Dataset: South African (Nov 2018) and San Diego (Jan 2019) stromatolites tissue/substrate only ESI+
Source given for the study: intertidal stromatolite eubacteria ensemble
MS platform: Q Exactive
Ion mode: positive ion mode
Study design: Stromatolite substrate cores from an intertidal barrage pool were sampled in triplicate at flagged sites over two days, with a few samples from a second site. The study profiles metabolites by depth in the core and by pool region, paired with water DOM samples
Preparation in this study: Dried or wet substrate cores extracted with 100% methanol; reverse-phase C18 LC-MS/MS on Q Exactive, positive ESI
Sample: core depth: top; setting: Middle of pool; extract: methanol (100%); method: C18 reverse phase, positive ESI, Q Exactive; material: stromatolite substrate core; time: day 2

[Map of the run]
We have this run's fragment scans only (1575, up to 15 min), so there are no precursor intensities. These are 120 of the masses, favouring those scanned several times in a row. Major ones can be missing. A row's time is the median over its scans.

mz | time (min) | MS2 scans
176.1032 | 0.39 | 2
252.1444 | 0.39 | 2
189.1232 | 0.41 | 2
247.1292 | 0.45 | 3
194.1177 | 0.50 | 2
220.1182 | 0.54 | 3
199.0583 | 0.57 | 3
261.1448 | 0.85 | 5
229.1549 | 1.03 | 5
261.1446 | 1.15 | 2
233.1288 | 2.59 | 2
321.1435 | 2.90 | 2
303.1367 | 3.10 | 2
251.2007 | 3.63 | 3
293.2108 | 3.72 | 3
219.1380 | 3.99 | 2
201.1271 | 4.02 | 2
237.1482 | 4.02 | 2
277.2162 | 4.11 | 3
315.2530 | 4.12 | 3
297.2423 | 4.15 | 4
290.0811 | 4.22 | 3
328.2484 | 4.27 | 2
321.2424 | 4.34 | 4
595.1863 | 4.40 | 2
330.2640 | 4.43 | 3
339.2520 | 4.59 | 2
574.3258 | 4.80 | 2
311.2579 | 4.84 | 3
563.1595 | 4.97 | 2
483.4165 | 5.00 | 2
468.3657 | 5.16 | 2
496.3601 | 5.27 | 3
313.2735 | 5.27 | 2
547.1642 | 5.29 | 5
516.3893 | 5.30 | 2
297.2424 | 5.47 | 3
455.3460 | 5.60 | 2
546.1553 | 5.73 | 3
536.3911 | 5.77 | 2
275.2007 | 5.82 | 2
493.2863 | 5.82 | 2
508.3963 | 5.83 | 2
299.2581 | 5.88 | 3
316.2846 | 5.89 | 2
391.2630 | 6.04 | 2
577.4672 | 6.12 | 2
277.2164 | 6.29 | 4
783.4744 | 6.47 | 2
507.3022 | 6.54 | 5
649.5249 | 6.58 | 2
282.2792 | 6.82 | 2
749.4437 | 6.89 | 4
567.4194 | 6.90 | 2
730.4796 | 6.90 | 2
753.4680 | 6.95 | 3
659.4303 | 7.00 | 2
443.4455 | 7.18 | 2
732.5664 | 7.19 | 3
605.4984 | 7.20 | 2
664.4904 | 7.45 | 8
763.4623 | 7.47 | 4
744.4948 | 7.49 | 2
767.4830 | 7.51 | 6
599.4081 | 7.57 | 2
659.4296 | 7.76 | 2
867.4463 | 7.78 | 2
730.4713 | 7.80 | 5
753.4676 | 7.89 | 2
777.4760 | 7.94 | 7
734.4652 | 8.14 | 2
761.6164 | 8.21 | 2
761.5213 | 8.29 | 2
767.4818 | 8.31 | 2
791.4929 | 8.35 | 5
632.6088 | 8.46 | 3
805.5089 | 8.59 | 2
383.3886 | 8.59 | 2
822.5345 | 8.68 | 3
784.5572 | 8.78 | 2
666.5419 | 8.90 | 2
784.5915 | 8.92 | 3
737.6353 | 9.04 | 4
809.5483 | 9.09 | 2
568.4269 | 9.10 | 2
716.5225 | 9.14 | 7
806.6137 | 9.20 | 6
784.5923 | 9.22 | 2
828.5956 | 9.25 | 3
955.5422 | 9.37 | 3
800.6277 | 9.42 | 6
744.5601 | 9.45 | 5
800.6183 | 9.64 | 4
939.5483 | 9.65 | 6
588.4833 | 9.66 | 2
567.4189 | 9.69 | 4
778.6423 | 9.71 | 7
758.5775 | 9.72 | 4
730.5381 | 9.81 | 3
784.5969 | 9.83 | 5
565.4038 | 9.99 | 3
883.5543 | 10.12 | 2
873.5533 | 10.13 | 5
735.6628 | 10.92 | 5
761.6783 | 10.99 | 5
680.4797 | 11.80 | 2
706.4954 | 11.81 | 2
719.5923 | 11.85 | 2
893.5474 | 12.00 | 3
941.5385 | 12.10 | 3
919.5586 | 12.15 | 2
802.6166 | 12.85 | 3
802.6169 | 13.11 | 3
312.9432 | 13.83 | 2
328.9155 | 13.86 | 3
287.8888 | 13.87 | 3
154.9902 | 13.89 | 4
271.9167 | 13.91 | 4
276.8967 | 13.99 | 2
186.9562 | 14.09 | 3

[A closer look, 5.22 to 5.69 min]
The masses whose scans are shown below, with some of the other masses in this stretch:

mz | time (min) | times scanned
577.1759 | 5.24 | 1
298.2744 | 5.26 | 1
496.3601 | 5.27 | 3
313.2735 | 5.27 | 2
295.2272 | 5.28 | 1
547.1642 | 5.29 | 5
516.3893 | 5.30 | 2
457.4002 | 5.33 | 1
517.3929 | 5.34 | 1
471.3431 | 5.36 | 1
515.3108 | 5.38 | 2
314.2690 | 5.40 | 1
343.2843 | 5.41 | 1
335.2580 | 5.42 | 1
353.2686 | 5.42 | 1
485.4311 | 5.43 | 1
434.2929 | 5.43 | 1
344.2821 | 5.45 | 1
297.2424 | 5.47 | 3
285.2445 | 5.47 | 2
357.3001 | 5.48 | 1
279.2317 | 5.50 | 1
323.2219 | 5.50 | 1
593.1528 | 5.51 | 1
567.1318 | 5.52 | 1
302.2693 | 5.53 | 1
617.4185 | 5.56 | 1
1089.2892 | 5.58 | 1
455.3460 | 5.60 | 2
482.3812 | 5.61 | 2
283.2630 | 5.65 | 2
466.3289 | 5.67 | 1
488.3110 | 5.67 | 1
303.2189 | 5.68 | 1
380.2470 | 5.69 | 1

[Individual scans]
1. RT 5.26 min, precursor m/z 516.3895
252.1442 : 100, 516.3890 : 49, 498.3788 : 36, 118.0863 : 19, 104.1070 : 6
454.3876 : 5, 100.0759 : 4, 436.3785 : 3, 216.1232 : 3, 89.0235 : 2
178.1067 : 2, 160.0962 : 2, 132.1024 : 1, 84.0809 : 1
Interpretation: Tentatively LDGCC 18:1, CCCCCCCCC=CCCCCCCCC(=O)OCC(O)COC(OCC[N+](C)(C)C)C(=O)[O-] or a related isomer (C28H53NO7, [M+H]+).
Possible structures for C28H53NO7 [M+H]+ (probability):
- LDGCC 18:1, CCCCCCCCC=CCCCCCCCC(=O)OCC(O)COC(OCC[N+](C)(C)C)C(=O)[O-]: 28%
- none of these: 72%
Peaks:
- m/z 104.1070 C5H14NO+
- m/z 118.0863 C5H12NO2+
- m/z 252.1442 C10H22NO6+
- m/z 454.3876 C27H52NO4+ (loss of CH2O3)
- m/z 498.3788 C28H52NO6+ (loss of H2O)
- m/z 516.3890 C28H54NO7+ (precursor)

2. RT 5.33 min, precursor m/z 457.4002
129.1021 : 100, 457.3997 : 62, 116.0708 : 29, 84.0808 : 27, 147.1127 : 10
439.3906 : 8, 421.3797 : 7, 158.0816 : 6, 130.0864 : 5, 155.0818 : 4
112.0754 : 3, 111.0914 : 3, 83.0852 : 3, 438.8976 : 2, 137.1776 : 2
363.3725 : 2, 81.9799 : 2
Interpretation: Level 3: related to the [M+H]+ ion of 3-hydroxytetradecanoyl lysine, CCCCCCCCCCCC(O)CC(=O)NC(CCCCN)C(=O)O, with +C6H12 (+84.0939 Da). So [M+H]+ of C26H52N2O4. Treat the relationship as a lead only.
Peaks:
- m/z 83.0852 C6H11+
- m/z 84.0808 C5H10N+
- m/z 111.0914 C6H11N2+
- m/z 112.0754 C6H10NO+
- m/z 129.1021 C6H13N2O+
- m/z 130.0864 C6H12NO2+
- m/z 147.1127 C6H15N2O2+
- m/z 155.0818 C7H11N2O2+
- m/z 421.3797 C26H49N2O2+ (loss of 2 H2O)
- m/z 439.3906 C26H51N2O3+ (loss of H2O)
- m/z 457.3997 C26H53N2O4+ (precursor)

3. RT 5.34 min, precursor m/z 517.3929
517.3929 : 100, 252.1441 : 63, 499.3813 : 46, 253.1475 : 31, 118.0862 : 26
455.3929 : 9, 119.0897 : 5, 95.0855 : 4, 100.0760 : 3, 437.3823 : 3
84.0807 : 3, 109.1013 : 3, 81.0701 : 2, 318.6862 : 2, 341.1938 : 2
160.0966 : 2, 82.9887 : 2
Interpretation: Tentatively LDGCC 18:1, CCCCCCCCC=CCCCCCCCC(=O)OCC(O)COC(OCC[N+](C)(C)C)C(=O)[O-] or a related isomer (C28H53NO7, [M+H]+). What was isolated is the M+1 isotope of that ion.

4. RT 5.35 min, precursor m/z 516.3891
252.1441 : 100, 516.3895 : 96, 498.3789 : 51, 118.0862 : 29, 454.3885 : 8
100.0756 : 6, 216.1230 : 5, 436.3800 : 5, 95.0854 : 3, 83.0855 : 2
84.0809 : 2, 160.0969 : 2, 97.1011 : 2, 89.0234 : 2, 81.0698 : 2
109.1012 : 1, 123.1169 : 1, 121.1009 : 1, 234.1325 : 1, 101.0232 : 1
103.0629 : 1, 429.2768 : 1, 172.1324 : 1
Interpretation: Tentatively LDGCC 18:1, CCCCCCCCC=CCCCCCCCC(=O)OCC(O)COC(OCC[N+](C)(C)C)C(=O)[O-] or a related isomer (C28H53NO7, [M+H]+).
Possible structures for C28H53NO7 [M+H]+ (probability):
- LDGCC 18:1, CCCCCCCCC=CCCCCCCCC(=O)OCC(O)COC(OCC[N+](C)(C)C)C(=O)[O-]: 28%
- none of these: 72%
Peaks:
- m/z 100.0756 C5H10NO+
- m/z 118.0862 C5H12NO2+
- m/z 216.1230 C10H18NO4+
- m/z 252.1441 C10H22NO6+
- m/z 436.3800 C27H50NO3+ (loss of CH4O4)
- m/z 454.3885 C27H52NO4+ (loss of CH2O3)
- m/z 498.3789 C28H52NO6+ (loss of H2O)
- m/z 516.3895 C28H54NO7+ (precursor)

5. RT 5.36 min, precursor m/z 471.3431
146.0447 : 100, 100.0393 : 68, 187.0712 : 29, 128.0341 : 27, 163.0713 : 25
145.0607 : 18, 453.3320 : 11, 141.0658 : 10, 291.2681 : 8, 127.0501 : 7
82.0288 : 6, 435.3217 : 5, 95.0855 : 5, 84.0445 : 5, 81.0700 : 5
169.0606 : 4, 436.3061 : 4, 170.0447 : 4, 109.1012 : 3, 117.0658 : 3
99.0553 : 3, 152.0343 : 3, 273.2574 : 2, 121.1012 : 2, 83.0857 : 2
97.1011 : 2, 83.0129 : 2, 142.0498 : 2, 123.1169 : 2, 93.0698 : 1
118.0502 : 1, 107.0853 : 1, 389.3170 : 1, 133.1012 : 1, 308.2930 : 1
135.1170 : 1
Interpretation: Likely formula C25H46N2O6 ([M+H]+, ion C25H47N2O6+). Class: Carboxylic acids and derivatives.
Peaks:
- m/z 81.0700 C6H9+
- m/z 82.0288 C4H4NO+
- m/z 84.0445 C4H6NO+
- m/z 95.0855 C7H11+
- m/z 100.0393 C4H6NO2+
- m/z 127.0501 C5H7N2O2+
- m/z 128.0341 C5H6NO3+
- m/z 141.0658 C6H9N2O2+
- m/z 145.0607 C5H9N2O3+
- m/z 146.0447 C5H8NO4+
- m/z 163.0713 C5H11N2O4+
- m/z 169.0606 C7H9N2O3+
- m/z 187.0712 C7H11N2O4+
- m/z 291.2681 C20H35O+
- m/z 435.3217 C25H43N2O4+ (loss of 2 H2O)
- m/z 453.3320 C25H45N2O5+ (loss of H2O)

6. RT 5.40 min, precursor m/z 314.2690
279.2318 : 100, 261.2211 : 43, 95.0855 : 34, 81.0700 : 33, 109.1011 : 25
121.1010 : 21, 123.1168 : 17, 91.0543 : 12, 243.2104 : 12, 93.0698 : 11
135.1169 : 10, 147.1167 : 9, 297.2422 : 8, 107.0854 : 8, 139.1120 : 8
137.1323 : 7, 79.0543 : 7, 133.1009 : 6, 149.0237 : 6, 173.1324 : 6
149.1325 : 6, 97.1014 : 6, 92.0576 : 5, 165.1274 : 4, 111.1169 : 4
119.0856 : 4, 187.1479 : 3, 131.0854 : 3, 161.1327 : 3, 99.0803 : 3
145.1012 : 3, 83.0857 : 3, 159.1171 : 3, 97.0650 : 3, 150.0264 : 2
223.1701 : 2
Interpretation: The ion is C18H36NO3+.
Peaks:
- m/z 79.0543 C6H7+
- m/z 81.0700 C6H9+
- m/z 91.0543 C7H7+
- m/z 93.0698 C7H9+
- m/z 95.0855 C7H11+
- m/z 97.1014 C7H13+
- m/z 107.0854 C8H11+
- m/z 109.1011 C8H13+
- m/z 111.1169 C8H15+
- m/z 121.1010 C9H13+
- m/z 123.1168 C9H15+
- m/z 133.1009 C10H13+
- m/z 135.1169 C10H15+
- m/z 137.1323 C10H17+
- m/z 139.1120 C9H15O+
- m/z 147.1167 C11H15+
- m/z 149.1325 C11H17+
- m/z 165.1274 C11H17O+
- m/z 243.2104 C18H27+
- m/z 261.2211 C18H29O+ (loss of 2 H2O + NH3)
- m/z 279.2318 C18H31O2+ (loss of H2O + NH3)
- m/z 297.2422 C18H33O3+ (loss of NH3)

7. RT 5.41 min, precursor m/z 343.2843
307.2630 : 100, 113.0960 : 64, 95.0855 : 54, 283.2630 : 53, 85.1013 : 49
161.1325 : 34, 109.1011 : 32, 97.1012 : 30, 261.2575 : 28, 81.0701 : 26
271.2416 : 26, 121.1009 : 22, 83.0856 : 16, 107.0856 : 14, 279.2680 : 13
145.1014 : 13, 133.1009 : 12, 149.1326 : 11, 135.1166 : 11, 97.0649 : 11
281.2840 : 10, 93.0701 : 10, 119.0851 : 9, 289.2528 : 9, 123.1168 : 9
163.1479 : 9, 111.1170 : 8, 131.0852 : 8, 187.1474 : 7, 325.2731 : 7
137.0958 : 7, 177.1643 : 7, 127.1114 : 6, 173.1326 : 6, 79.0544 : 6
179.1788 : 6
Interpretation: Likely formula C20H38O4 ([M+H]+, ion C20H39O4+).
Peaks:
- m/z 79.0544 C6H7+
- m/z 81.0701 C6H9+
- m/z 83.0856 C6H11+
- m/z 85.1013 C6H13+
- m/z 93.0701 C7H9+
- m/z 95.0855 C7H11+
- m/z 97.0649 C6H9O+
- m/z 97.1012 C7H13+
- m/z 107.0856 C8H11+
- m/z 109.1011 C8H13+
- m/z 111.1170 C8H15+
- m/z 113.0960 C7H13O+
- m/z 119.0851 C9H11+
- m/z 121.1009 C9H13+
- m/z 123.1168 C9H15+
- m/z 127.1114 C8H15O+
- m/z 131.0852 C10H11+
- m/z 133.1009 C10H13+
- m/z 135.1166 C10H15+
- m/z 137.0958 C9H13O+
- m/z 145.1014 C11H13+
- m/z 149.1326 C11H17+
- m/z 161.1325 C12H17+
- m/z 163.1479 C12H19+
- m/z 173.1326 C13H17+
- m/z 177.1643 C13H21+
- m/z 179.1788 C13H23+
- m/z 187.1474 C14H19+
- m/z 261.2575 C19H33+
- m/z 271.2416 C20H31+
- m/z 279.2680 C19H35O+ (loss of CH2O2 + H2O)
- m/z 281.2840 C19H37O+ (loss of CH2O3)
- m/z 283.2630 C18H35O2+ (loss of C2H4O2)
- m/z 289.2528 C20H33O+ (loss of 3 H2O)
- m/z 307.2630 C20H35O2+ (loss of 2 H2O)
- m/z 325.2731 C20H37O3+ (loss of H2O)

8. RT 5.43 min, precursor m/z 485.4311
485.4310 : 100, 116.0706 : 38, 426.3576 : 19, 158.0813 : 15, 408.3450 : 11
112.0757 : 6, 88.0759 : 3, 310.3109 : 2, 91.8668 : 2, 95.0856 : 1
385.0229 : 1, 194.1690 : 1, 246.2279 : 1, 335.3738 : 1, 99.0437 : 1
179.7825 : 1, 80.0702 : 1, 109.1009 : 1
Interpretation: Neutral losses: C3H9N to 426.3576. Formula candidates: C28H57N2O4+, score 0.82. Assuming C28H57N2O4+: fragments: 426.3576 C25H48NO4+, 310.3109 C20H40NO+, 158.0813 C7H12NO3+, 116.0706 C5H10NO2+, 112.0757 C6H10NO+, 88.0759 C4H10NO+. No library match.

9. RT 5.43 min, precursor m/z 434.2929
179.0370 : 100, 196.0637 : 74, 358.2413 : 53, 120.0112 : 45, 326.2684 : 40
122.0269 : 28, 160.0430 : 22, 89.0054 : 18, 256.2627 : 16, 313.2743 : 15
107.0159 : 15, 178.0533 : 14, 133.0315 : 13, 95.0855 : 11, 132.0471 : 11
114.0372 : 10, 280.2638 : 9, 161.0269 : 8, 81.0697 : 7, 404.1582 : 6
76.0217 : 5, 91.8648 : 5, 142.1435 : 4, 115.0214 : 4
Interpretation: Tentatively CCCCCCCCCCCCCCCC(=O)NC(CSCC(O)CO)C(=O)O or a related isomer (C22H43NO5S, [M+H]+).
Peaks:
- m/z 76.0217 C2H6NS+
- m/z 81.0697 C6H9+
- m/z 89.0054 C3H5OS+
- m/z 95.0855 C7H11+
- m/z 107.0159 C3H7O2S+
- m/z 114.0372 C5H8NS+
- m/z 115.0214 C5H7OS+
- m/z 120.0112 C3H6NO2S+
- m/z 122.0269 C3H8NO2S+
- m/z 132.0471 C5H10NOS+
- m/z 133.0315 C5H9O2S+
- m/z 160.0430 C6H10NO2S+
- m/z 161.0269 C6H9O3S+
- m/z 178.0533 C6H12NO3S+
- m/z 179.0370 C6H11O4S+
- m/z 196.0637 C6H14NO4S+
- m/z 256.2627 C16H34NO+
- m/z 280.2638 C18H34NO+
- m/z 313.2743 C19H37O3+
- m/z 326.2684 C19H36NO3+
- m/z 358.2413 C19H36NO3S+ (loss of C3H8O2)

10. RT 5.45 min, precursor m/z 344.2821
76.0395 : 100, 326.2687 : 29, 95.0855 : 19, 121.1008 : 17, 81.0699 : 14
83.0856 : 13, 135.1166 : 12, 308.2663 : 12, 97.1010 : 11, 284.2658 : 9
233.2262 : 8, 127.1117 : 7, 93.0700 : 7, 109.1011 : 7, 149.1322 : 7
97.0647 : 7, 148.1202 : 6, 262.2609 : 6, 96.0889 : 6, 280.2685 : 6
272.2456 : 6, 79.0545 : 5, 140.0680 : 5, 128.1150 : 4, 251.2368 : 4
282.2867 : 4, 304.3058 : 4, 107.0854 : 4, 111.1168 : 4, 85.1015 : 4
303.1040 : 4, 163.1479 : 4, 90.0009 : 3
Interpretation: Fragments with one fitting formula: 135.1166 C10H15+, 127.1117 C8H15O+, 121.1008 C9H13+, 109.1011 C8H13+, 97.1010 C7H13+, 97.0647 C6H9O+, 95.0855 C7H11+, 93.0700 C7H9+, 83.0856 C6H11+, 81.0699 C6H9+, 79.0545 C6H7+, 76.0395 C2H6NO2+. No confident formula. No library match.

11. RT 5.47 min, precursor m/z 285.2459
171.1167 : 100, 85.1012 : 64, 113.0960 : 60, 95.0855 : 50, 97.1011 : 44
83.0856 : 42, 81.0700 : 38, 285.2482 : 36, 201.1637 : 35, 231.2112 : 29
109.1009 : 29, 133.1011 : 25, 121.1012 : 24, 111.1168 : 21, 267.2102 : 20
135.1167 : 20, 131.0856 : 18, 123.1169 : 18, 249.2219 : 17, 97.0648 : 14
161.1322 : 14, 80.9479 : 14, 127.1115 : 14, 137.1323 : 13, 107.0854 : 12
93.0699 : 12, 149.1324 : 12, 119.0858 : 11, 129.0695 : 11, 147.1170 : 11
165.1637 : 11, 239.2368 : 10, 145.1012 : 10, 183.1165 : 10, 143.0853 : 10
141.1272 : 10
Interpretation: Fragments with one fitting formula: 85.1012 C6H13+, 83.0856 C6H11+, 81.0700 C6H9+. No confident formula. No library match.

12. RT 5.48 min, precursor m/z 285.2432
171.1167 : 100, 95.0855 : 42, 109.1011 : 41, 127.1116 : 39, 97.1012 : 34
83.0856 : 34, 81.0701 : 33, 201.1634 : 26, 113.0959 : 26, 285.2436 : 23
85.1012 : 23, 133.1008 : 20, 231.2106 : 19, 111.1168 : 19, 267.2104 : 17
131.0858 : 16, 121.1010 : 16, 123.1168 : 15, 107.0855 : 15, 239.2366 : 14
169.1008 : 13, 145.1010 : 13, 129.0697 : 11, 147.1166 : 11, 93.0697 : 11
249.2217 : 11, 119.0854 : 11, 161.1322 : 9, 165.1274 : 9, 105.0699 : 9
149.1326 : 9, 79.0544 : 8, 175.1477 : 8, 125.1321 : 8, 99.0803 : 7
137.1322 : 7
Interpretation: Best ion formula, uncertain: C17H33O3+.
Peaks:
- m/z 79.0544 C6H7+
- m/z 81.0701 C6H9+
- m/z 83.0856 C6H11+
- m/z 85.1012 C6H13+
- m/z 93.0697 C7H9+
- m/z 95.0855 C7H11+
- m/z 97.1012 C7H13+
- m/z 99.0803 C6H11O+
- m/z 105.0699 C8H9+
- m/z 107.0855 C8H11+
- m/z 109.1011 C8H13+
- m/z 111.1168 C8H15+
- m/z 113.0959 C7H13O+
- m/z 119.0854 C9H11+
- m/z 121.1010 C9H13+
- m/z 123.1168 C9H15+
- m/z 125.1321 C9H17+
- m/z 127.1116 C8H15O+
- m/z 131.0858 C10H11+
- m/z 133.1008 C10H13+
- m/z 137.1322 C10H17+
- m/z 145.1010 C11H13+
- m/z 147.1166 C11H15+
- m/z 149.1326 C11H17+
- m/z 201.1634 C15H21+
- m/z 231.2106 C17H27+ (loss of 3 H2O)
- m/z 239.2366 C16H31O+ (loss of CH2O2)
- m/z 249.2217 C17H29O+ (loss of 2 H2O)
- m/z 285.2436 C17H33O3+ (precursor)

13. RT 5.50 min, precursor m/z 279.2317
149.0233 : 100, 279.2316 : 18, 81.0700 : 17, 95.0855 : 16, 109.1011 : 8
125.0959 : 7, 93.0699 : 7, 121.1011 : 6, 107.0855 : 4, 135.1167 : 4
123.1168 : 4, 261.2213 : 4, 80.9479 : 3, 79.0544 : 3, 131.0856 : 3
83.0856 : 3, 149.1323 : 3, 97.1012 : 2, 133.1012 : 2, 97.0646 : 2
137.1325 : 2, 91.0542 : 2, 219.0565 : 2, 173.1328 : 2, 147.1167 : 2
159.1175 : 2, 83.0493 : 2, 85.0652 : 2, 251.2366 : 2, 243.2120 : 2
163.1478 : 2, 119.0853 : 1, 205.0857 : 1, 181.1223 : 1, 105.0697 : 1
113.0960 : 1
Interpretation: The ion is C18H31O2+. Much of the strong signal is not assigned to this ion.

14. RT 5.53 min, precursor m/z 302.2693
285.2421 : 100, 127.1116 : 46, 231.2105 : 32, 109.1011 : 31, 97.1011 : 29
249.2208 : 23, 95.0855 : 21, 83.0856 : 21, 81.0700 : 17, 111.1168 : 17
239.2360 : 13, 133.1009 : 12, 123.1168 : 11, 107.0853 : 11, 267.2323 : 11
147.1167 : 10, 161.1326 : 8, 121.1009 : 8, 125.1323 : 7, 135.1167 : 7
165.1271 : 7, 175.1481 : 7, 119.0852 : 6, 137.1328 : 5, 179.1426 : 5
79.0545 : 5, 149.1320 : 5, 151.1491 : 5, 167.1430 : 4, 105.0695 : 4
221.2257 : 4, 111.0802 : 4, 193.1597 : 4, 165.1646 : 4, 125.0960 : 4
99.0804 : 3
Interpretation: The ion is C17H36NO3+.
Peaks:
- m/z 79.0545 C6H7+
- m/z 81.0700 C6H9+
- m/z 83.0856 C6H11+
- m/z 95.0855 C7H11+
- m/z 97.1011 C7H13+
- m/z 105.0695 C8H9+
- m/z 107.0853 C8H11+
- m/z 109.1011 C8H13+
- m/z 111.1168 C8H15+
- m/z 119.0852 C9H11+
- m/z 121.1009 C9H13+
- m/z 123.1168 C9H15+
- m/z 125.1323 C9H17+
- m/z 127.1116 C8H15O+
- m/z 133.1009 C10H13+
- m/z 135.1167 C10H15+
- m/z 137.1328 C10H17+
- m/z 147.1167 C11H15+
- m/z 149.1320 C11H17+
- m/z 161.1326 C12H17+
- m/z 165.1271 C11H17O+
- m/z 221.2257 C16H29+
- m/z 231.2105 C17H27+
- m/z 239.2360 C16H31O+ (loss of CH5NO2)
- m/z 249.2208 C17H29O+ (loss of 2 H2O + NH3)
- m/z 267.2323 C17H31O2+ (loss of H2O + NH3)
- m/z 285.2421 C17H33O3+ (loss of NH3)

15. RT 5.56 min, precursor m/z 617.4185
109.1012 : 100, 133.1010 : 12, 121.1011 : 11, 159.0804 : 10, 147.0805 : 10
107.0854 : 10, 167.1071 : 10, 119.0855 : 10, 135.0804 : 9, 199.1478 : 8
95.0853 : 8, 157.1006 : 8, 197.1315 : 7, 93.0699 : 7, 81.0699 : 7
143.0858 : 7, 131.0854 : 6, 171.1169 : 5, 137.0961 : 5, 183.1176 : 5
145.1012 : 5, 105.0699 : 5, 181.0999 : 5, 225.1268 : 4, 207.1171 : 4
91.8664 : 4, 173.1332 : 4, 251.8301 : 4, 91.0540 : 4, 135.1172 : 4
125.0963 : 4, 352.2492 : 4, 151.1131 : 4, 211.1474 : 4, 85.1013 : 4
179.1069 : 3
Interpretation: Likely formula C40H56O5 ([M+H]+, ion C40H57O5+).
Possible structures for C40H56O5 [M+H]+ (probability):
- Fucoxanthinol, CC(C=C=C1C(C)(C)CC(O)CC1(C)O)=CC=CC(C)=CC=CC=C(C)C=CC=C(C)C(=O)CC12OC1(C)CC(O)CC2(C)C: 44%
- Allenicmytiloxanthin, CC(C=C=C1C(C)(C)CC(O)CC1(C)O)=CC=CC(C)=CC=CC=C(C)C=CC=C(C)C(O)=CC(=O)C1(C)CC(O)CC1(C)C: 5%
- CC(C=CC=C(C)C=CC12OC1(C)CC(O)CC2(C)C)=CC=CC=C(C)C=CC=C(C=C=C1C(C)(C)CC(O)CC1(C)O)CO: 5%
- none of these: 46%
Peaks:
- m/z 81.0699 C6H9+
- m/z 91.0540 C7H7+
- m/z 93.0699 C7H9+
- m/z 95.0853 C7H11+
- m/z 105.0699 C8H9+
- m/z 107.0854 C8H11+
- m/z 109.1012 C8H13+
- m/z 119.0855 C9H11+
- m/z 121.1011 C9H13+
- m/z 131.0854 C10H11+
- m/z 133.1010 C10H13+
- m/z 135.0804 C9H11O+
- m/z 137.0961 C9H13O+
- m/z 143.0858 C11H11+
- m/z 145.1012 C11H13+
- m/z 147.0805 C10H11O+
- m/z 157.1006 C12H13+
- m/z 159.0804 C11H11O+
- m/z 167.1071 C10H15O2+
- m/z 171.1169 C13H15+
- m/z 173.1332 C13H17+
- m/z 183.1176 C14H15+
- m/z 197.1315 C15H17+
- m/z 199.1478 C15H19+
- m/z 207.1171 C16H15+
- m/z 225.1268 C16H17O+

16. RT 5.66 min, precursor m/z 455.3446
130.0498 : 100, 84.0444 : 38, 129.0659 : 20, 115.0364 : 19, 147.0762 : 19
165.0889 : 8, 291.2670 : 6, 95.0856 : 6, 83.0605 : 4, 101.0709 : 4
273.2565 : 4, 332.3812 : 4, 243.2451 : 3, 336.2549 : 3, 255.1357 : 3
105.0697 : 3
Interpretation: Fragments with one fitting formula: 147.0762 C5H11N2O3+, 130.0498 C5H8NO3+, 129.0659 C5H9N2O2+, 95.0856 C7H11+, 84.0444 C4H6NO+. Commonly read as 84.0444 (glutamate or glutamine fragment), though other structures fit. No confident formula. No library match.

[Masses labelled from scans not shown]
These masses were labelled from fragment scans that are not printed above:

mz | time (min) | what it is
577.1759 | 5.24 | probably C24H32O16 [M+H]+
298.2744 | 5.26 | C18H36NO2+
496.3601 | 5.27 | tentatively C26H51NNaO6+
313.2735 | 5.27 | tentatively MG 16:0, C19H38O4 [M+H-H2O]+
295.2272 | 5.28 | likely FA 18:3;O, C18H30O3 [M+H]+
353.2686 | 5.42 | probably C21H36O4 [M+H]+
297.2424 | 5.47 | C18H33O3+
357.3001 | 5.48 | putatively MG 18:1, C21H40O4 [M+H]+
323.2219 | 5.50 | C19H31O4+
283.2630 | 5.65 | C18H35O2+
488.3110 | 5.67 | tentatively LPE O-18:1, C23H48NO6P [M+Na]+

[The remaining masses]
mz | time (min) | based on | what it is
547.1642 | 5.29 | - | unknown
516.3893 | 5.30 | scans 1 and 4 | tentatively LDGCC 18:1 or an isomer, C28H53NO7 [M+H]+
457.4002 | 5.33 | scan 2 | probably C26H52N2O4 [M+H]+
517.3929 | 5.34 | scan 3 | perhaps an isotope peak of C28H54NO7+
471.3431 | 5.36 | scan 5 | probably C25H46N2O6 [M+H]+
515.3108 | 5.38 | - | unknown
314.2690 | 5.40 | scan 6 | C18H36NO3+
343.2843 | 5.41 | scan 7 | probably C20H38O4 [M+H]+
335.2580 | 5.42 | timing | probably [M+H-H2O]+ of the molecule that gives 353.2686 (C21H36O4)
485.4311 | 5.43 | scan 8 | unknown
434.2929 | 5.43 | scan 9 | tentatively CCCCCCCCCCCCCCCC(=O)NC(CSCC(O)CO)C(=O)O or an isomer, C22H43NO5S [M+H]+
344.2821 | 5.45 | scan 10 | unknown
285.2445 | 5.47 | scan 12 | tentatively C17H33O3+
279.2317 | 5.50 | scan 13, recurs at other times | probably C18H31O2+ (the spectrum may be mixed) (perhaps background, or a peak's tail)
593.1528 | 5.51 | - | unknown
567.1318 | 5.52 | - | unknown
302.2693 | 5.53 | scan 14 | C17H36NO3+
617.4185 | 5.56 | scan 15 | probably C40H56O5 [M+H]+
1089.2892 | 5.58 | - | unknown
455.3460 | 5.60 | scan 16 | unknown
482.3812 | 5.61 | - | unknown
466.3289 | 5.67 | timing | probably [M+H]+ of the molecule that gives 488.3110 (tentatively LPE O-18:1)
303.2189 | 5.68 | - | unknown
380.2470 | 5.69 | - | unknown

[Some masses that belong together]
- At 5.42 min, 2 masses probably come from one molecule, C21H36O4: 353.2686 [M+H]+ and 335.2580 [M+H-H2O]+.
- At 5.67 min, 2 masses probably come from one molecule, tentatively LPE O-18:1 (C23H48NO6P): 488.3110 [M+Na]+ and 466.3289 [M+H]+.